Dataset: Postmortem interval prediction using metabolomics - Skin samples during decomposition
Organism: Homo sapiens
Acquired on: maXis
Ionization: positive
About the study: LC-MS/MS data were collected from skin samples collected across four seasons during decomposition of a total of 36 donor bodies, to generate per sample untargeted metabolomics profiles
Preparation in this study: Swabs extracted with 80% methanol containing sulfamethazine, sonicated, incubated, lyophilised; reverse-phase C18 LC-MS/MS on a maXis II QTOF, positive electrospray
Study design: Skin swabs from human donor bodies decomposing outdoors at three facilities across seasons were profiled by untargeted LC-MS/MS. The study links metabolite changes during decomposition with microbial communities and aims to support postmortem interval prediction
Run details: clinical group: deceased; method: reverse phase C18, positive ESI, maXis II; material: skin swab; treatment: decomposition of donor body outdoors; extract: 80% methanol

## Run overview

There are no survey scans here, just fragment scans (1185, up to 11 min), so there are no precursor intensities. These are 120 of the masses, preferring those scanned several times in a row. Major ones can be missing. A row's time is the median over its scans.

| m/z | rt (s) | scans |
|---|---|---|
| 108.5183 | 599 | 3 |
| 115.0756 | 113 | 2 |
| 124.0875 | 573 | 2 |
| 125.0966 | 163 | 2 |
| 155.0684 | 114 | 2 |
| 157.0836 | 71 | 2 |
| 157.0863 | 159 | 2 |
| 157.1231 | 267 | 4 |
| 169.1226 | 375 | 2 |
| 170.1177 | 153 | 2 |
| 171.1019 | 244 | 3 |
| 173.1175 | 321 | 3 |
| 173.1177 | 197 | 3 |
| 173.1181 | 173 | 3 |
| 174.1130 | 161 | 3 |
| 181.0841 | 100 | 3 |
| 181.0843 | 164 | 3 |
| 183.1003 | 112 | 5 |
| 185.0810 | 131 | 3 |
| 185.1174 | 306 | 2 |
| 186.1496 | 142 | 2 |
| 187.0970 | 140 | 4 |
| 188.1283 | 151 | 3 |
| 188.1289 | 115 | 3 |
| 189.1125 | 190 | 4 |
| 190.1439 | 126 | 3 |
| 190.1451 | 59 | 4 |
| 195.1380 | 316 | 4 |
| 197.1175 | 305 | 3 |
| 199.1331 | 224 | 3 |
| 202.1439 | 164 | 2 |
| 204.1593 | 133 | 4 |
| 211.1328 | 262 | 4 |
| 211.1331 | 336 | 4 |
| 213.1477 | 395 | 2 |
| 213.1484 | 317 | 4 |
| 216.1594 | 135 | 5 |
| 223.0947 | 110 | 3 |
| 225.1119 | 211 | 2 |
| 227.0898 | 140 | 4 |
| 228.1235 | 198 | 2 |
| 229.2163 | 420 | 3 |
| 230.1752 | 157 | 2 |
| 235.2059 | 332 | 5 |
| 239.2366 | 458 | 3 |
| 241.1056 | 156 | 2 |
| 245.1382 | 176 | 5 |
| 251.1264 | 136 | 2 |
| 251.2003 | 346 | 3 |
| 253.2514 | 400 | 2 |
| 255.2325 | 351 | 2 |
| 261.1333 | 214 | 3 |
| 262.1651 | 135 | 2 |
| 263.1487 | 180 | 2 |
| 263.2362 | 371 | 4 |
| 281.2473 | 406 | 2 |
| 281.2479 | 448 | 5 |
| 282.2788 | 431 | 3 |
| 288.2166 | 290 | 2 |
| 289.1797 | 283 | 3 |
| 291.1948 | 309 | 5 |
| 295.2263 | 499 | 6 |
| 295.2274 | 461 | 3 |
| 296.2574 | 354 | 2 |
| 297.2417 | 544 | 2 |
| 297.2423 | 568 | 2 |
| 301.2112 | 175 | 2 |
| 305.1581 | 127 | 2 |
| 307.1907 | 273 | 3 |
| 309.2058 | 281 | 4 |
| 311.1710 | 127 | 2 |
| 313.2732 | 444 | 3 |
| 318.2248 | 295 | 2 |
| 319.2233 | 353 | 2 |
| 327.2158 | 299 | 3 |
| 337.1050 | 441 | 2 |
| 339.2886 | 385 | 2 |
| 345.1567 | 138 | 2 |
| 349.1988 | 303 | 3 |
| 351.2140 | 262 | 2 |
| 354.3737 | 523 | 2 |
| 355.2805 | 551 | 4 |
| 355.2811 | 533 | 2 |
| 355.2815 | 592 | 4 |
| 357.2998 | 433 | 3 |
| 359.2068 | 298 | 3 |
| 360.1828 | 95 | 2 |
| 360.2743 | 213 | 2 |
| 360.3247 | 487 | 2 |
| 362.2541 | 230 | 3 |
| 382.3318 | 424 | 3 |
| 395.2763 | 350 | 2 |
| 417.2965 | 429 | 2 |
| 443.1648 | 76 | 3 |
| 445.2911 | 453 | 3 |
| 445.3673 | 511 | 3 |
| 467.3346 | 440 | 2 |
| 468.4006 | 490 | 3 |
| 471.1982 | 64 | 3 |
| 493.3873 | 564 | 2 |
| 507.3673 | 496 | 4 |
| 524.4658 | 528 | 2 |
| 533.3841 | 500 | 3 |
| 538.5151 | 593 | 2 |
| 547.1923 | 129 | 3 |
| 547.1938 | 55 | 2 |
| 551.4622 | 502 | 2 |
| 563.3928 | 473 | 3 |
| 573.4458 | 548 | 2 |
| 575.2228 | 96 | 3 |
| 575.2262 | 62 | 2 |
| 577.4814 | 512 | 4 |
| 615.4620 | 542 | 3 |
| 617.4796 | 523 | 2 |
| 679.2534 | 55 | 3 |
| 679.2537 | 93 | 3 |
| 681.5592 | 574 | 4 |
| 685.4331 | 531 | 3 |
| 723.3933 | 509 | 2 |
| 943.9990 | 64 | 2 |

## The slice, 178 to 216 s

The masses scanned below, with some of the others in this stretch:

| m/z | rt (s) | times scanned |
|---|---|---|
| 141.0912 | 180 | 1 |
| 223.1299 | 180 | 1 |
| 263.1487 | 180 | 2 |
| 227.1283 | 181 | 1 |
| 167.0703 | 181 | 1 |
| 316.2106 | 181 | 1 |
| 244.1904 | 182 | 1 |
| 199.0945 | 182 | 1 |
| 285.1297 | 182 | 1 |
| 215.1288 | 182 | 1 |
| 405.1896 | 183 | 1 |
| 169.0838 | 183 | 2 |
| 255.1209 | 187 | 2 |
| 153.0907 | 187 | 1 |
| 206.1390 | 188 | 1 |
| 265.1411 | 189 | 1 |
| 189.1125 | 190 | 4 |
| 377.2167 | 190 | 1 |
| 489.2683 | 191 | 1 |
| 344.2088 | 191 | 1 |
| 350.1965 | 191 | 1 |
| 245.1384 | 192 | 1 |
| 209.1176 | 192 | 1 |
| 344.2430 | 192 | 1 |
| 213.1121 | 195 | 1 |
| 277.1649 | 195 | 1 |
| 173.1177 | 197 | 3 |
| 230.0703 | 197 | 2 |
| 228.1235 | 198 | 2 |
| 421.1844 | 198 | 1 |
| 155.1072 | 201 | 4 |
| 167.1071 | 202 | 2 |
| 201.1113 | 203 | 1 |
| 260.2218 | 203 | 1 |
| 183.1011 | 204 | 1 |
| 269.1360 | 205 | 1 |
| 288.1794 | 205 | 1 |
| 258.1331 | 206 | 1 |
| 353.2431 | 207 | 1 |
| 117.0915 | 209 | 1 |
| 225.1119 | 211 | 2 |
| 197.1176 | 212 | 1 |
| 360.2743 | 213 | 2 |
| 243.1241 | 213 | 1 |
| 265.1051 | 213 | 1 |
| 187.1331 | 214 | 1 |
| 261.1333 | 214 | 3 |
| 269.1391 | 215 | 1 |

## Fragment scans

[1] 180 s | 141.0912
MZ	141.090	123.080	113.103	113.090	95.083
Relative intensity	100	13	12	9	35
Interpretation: Likely formula C8H12O2 ([M+H]+, ion C8H13O2+).

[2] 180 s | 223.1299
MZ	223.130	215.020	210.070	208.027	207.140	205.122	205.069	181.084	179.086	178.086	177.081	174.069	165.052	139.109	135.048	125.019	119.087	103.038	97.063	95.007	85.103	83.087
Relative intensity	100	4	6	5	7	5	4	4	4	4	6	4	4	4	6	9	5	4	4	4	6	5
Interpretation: Best ion formula, uncertain: C11H20NaO3+.

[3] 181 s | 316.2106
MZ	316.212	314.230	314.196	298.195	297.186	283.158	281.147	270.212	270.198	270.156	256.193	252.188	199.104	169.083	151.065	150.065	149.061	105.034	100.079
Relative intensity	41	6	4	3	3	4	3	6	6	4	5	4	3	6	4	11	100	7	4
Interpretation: Best ion formula, uncertain: C16H30NO5+. A better scan would help confirm this. (p = 0.79).
Peak assignments: m/z 316.212 C16H30NO5+ precursor | m/z 256.193 C14H26NO3+ loss of C2H4O2 | m/z 149.061 C9H9O2+ | m/z 105.034 C7H5O+

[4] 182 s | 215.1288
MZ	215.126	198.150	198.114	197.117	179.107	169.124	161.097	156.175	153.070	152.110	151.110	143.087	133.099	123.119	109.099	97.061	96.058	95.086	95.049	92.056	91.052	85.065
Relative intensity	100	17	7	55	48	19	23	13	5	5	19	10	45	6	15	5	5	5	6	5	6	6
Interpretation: Best ion formula, uncertain: C11H19O4+. A better scan would help confirm this. (p = 0.86).
Peak assignments: m/z 215.126 C11H19O4+ precursor | m/z 197.117 C11H17O3+ loss of H2O | m/z 179.107 C11H15O2+ loss of 2 H2O | m/z 161.097 C11H13O+ loss of 3 H2O | m/z 151.110 C10H15O+ loss of CH2O2 + H2O | m/z 143.087 C11H11+ | m/z 95.086 C7H11+ | m/z 95.049 C6H7O+ | m/z 85.065 C5H9O+

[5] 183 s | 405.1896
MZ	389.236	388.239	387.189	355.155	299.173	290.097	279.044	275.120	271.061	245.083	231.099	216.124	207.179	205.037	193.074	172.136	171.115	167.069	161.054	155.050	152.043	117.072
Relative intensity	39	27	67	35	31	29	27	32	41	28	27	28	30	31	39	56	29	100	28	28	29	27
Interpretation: Best ion formula, uncertain: C22H29O7+. A better scan would help confirm this. Much of the strong signal is not assigned to this ion.

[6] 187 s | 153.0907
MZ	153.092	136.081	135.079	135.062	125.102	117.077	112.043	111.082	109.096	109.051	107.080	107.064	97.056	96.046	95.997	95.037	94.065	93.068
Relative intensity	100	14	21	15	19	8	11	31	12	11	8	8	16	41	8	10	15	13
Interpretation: Best ion formula, uncertain: C9H13O2+. This spectrum alone may not be enough to confirm it.

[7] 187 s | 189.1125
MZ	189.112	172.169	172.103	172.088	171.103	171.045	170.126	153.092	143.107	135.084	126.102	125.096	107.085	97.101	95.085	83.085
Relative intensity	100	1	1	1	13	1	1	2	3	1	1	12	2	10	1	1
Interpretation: Level 2: Azelaic acid | C9H16O4 | [M+H]+ | O=C(O)CCCCCCCC(=O)O. (Lipids and lipid-like molecules > Fatty Acyls).
Peak assignments: m/z 189.112 C9H17O4+ precursor | m/z 171.103 C9H15O3+ loss of H2O | m/z 153.092 C9H13O2+ loss of 2 H2O | m/z 143.107 C8H15O2+ loss of CH2O2 | m/z 125.096 C8H13O+ loss of CH2O2 + H2O | m/z 107.085 C8H11+ | m/z 97.101 C7H13+ loss of C2H4O4 | m/z 83.085 C6H11+

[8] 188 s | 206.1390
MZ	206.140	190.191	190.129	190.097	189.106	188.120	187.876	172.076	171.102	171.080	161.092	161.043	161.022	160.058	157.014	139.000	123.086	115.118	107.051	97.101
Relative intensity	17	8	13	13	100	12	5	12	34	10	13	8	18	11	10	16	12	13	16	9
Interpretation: Elutes with scan 7, and the two masses fit one molecule, C9H16O4, as [M+H]+ there and [M+NH4]+ here. That would make the ion C9H20NO4+.

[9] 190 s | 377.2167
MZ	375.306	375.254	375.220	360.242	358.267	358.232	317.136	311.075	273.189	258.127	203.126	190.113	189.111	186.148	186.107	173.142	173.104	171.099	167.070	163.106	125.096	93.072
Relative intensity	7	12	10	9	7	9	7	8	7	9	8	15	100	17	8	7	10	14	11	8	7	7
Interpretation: Comes out with scan 7, and together they fit one molecule, C9H16O4, as [M+H]+ there and [2M+H]+ here. Tentatively Azelaic acid, O=C(O)CCCCCCCC(=O)O (C9H16O4, [2M+H]+). Another ion of the same compound would help confirm this. (p = 0.58).
Peak assignments: m/z 203.126 C10H19O4+ | m/z 189.111 C9H17O4+ | m/z 167.070 C9H11O3+ | m/z 125.096 C8H13O+

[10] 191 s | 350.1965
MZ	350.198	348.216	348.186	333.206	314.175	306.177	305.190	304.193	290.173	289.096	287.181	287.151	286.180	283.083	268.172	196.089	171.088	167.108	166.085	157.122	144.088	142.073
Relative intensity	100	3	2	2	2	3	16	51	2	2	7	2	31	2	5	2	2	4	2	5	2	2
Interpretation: Best ion formula, uncertain: C19H28NO5+. (p = 0.57).
Peak assignments: m/z 350.198 C19H28NO5+ precursor | m/z 304.193 C18H26NO3+ loss of CH2O2 | m/z 290.173 C17H24NO3+ loss of C2H4O2 | m/z 286.180 C18H24NO2+ loss of CH2O2 + H2O | m/z 268.172 C18H22NO+ | m/z 167.108 C10H15O2+ | m/z 157.122 C9H17O2+

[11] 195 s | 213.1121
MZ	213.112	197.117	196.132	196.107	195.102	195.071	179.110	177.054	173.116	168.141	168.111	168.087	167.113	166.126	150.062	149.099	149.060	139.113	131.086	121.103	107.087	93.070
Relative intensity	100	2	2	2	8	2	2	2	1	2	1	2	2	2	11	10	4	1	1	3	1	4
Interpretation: Best ion formula, uncertain: C11H17O4+.

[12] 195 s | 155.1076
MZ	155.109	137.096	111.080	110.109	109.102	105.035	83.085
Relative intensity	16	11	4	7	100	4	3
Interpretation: Likely formula C9H14O2 ([M+H]+, ion C9H15O2+). (p = 0.94).
Possible structures for C9H14O2 [M+H]+ (probability): 2-nonen-4-olide, CCCCCC1C=CC(=O)O1 (0.43) | 2-butan-2-yl-2,3-dihydropyran-6-one, CCC(C)C1CC=CC(=O)O1 (0.05) | 2-butyl-3-methyl-2H-furan-5-one, CCCCC1OC(=O)C=C1C (0.03) | something else (0.49)
Peak assignments: m/z 137.096 C9H13O+ loss of H2O | m/z 109.102 C8H13+ loss of CH2O2

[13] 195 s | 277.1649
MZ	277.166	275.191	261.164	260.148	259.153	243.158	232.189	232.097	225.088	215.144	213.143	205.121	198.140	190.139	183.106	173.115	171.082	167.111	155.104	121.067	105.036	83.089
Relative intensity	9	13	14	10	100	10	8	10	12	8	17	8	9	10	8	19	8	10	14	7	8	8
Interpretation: Candidate ion formulas, none certain: C13H25O6+, score 0.74; C14H21N4O2+, score 0.18. The first would be C13H24O6 as [M+H]+. If C13H25O6+: assigned product ions: 259.153 C13H23O5+, 205.121 C13H17O2+, 173.115 C9H17O3+.

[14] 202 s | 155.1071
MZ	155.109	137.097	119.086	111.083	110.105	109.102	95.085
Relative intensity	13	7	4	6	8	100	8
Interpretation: Ion formula C9H15O2+; adduct and structure open. (p = 1.00).
Peak assignments: m/z 137.097 C9H13O+ loss of H2O | m/z 119.086 C9H11+ loss of 2 H2O | m/z 109.102 C8H13+ loss of CH2O2 | m/z 95.085 C7H11+ loss of C2H4O2

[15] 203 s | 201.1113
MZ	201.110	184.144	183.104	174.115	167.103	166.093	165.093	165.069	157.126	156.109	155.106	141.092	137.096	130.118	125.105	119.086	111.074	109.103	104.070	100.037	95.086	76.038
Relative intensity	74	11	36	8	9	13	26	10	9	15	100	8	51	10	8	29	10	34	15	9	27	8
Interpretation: Likely formula C10H16O4 ([M+H]+, ion C10H17O4+). (p = 0.81).
Peak assignments: m/z 201.110 C10H17O4+ precursor | m/z 155.106 C9H15O2+ loss of CH2O2 | m/z 141.092 C8H13O2+ loss of C2H4O2 | m/z 137.096 C9H13O+ loss of CH2O2 + H2O | m/z 119.086 C9H11+ | m/z 95.086 C7H11+

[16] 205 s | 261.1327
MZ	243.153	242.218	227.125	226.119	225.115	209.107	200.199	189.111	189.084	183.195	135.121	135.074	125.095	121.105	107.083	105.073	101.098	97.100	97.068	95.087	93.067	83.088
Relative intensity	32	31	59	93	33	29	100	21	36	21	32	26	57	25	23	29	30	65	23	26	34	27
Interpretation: Ion formula C12H21O6+; adduct and structure open. A better scan would help confirm this.

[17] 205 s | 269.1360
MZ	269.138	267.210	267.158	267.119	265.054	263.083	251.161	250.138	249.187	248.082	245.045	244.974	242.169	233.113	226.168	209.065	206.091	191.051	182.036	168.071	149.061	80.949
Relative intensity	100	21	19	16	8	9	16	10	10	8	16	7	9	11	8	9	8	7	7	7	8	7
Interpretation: Ion formula C12H22NaO5+; adduct and structure open. Another ion of the same compound would help confirm this.

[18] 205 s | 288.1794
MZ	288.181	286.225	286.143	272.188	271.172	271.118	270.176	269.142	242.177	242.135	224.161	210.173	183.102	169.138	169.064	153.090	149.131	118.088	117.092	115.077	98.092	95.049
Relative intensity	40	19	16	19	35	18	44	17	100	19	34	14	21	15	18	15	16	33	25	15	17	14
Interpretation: Best ion formula, uncertain: C14H26NO5+.

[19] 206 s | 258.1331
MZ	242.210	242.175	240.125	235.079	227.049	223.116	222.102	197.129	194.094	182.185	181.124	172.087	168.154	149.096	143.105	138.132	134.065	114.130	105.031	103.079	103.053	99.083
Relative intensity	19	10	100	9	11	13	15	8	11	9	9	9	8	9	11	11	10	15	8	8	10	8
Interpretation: Mass differences fit H2O to 240.125. Candidate ion formulas, none certain: C12H20NO5+, score 0.75. The first would be C12H19NO5 as [M+H]+. If C12H20NO5+: assigned product ions: 240.125 C12H18NO4+, 181.124 C11H17O2+, 149.096 C10H13O+, 143.105 C8H15O2+, 103.053 C8H7+.

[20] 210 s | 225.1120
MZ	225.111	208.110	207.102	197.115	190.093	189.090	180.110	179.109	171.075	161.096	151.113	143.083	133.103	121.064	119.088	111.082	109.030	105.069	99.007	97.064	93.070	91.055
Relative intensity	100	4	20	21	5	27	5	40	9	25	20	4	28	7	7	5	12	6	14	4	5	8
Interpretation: Ion formula C12H17O4+; adduct and structure open. (p = 0.92).
Peak assignments: m/z 225.111 C12H17O4+ precursor | m/z 207.102 C12H15O3+ loss of H2O | m/z 197.115 C11H17O3+ loss of CO | m/z 189.090 C12H13O2+ loss of 2 H2O | m/z 179.109 C11H15O2+ loss of CH2O2 | m/z 161.096 C11H13O+ loss of CH2O2 + H2O | m/z 151.113 C10H15O+ loss of C2H2O3 | m/z 133.103 C10H13+ loss of C2H4O4 | m/z 121.064 C8H9O+ | m/z 111.082 C7H11O+ | m/z 105.069 C8H9+ | m/z 99.007 C4H3O3+ | m/z 97.064 C6H9O+ | m/z 93.070 C7H9+ | m/z 91.055 C7H7+

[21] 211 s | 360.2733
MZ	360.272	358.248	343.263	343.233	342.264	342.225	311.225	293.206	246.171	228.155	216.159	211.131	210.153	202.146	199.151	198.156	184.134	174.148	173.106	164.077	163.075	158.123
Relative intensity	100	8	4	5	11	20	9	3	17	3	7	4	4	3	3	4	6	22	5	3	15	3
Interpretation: Mass differences fit H2O to 342.264.

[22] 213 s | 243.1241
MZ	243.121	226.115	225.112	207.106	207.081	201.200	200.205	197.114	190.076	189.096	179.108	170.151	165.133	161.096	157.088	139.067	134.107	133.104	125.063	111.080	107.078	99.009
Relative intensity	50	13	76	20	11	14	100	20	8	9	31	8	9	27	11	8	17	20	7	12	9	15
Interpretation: Ion formula C12H19O5+; adduct and structure open. A better scan would help confirm this.

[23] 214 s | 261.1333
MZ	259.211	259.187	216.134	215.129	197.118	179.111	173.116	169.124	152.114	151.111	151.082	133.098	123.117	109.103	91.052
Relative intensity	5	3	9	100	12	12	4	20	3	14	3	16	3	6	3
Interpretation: Likely formula C12H20O6 ([M+H]+, ion C12H21O6+). (p = 0.83).
Peak assignments: m/z 215.129 C11H19O4+ loss of CH2O2 | m/z 197.118 C11H17O3+ loss of CH2O2 + H2O | m/z 173.116 C9H17O3+ loss of C3H4O3 | m/z 169.124 C10H17O2+ loss of C2H4O4 | m/z 151.111 C10H15O+ | m/z 109.103 C8H13+

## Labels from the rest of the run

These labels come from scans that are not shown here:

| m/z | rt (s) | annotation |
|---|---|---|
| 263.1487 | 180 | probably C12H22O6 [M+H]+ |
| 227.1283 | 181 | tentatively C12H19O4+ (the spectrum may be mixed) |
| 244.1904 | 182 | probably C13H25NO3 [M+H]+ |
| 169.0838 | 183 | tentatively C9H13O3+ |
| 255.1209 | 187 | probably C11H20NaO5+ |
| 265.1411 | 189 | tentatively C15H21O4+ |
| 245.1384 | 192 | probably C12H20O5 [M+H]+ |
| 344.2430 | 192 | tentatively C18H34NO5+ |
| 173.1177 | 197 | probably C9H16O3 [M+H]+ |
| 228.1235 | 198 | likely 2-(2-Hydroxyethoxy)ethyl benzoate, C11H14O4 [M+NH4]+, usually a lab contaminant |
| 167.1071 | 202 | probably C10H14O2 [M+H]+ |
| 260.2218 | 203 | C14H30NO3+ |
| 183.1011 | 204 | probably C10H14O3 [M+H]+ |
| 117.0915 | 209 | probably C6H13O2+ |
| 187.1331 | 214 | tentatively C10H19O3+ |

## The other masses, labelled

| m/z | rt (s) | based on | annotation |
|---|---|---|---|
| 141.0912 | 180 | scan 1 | probably C8H12O2 [M+H]+ |
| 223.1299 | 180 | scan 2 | tentatively C11H20NaO3+ |
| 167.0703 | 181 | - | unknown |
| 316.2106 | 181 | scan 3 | tentatively C16H30NO5+ |
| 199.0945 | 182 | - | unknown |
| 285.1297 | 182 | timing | probably [M+Na]+ of the molecule that gives 263.1487 (C12H22O6) |
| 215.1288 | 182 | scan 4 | tentatively C11H19O4+ |
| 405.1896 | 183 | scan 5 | tentatively C22H29O7+ (the spectrum may be mixed) |
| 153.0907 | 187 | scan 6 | tentatively C9H13O2+ |
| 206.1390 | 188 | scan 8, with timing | probably [M+NH4]+ of the molecule that gives 189.1125 (putatively Azelaic acid) |
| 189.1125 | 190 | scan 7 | putatively Azelaic acid, C9H16O4 [M+H]+ |
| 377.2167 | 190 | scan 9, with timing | probably [2M+H]+ of the molecule that gives 189.1125 (putatively Azelaic acid) |
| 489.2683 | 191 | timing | probably [2M+H]+ of the molecule that gives 245.1384 (C12H20O5) |
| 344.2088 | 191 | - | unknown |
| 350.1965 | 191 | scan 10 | tentatively C19H28NO5+ |
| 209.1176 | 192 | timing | probably [M+H-2H2O]+ of the molecule that gives 245.1384 (C12H20O5) |
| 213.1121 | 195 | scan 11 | tentatively C11H17O4+ |
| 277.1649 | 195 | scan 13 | unknown |
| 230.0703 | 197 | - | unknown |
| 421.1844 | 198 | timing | probably [2M+H]+ of the molecule that gives 228.1235 (likely 2-(2-Hydroxyethoxy)ethyl benzoate), usually a lab contaminant |
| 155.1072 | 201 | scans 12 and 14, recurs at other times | probably C9H14O2 [M+H]+ (perhaps background, or a peak's tail) |
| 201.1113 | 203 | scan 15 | probably C10H16O4 [M+H]+ |
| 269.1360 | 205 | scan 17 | probably C12H22NaO5+ |
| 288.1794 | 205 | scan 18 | tentatively C14H26NO5+ |
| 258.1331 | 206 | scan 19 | unknown |
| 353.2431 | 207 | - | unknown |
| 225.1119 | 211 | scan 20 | C12H17O4+ |
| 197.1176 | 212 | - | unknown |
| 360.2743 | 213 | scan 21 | unknown |
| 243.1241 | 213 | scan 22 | probably C12H19O5+ |
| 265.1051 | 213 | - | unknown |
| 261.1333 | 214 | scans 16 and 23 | probably C12H20O6 [M+H]+ |
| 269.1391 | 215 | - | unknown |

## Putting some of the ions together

- At 180 s, 2 masses probably come from one molecule, C12H22O6: 263.1487 [M+H]+ and 285.1297 [M+Na]+.
- At 190 s, 3 masses probably come from one molecule, putatively Azelaic acid (C9H16O4): 189.1125 [M+H]+, 206.1390 [M+NH4]+ and 377.2167 [2M+H]+.
- At 192 s, 3 masses probably come from one molecule, C12H20O5: 245.1384 [M+H]+, 209.1176 [M+H-2H2O]+ and 489.2683 [2M+H]+.
- At 198 s, 2 masses probably come from one molecule, likely 2-(2-Hydroxyethoxy)ethyl benzoate (C11H14O4), usually a lab contaminant: 228.1235 [M+NH4]+ and 421.1844 [2M+H]+.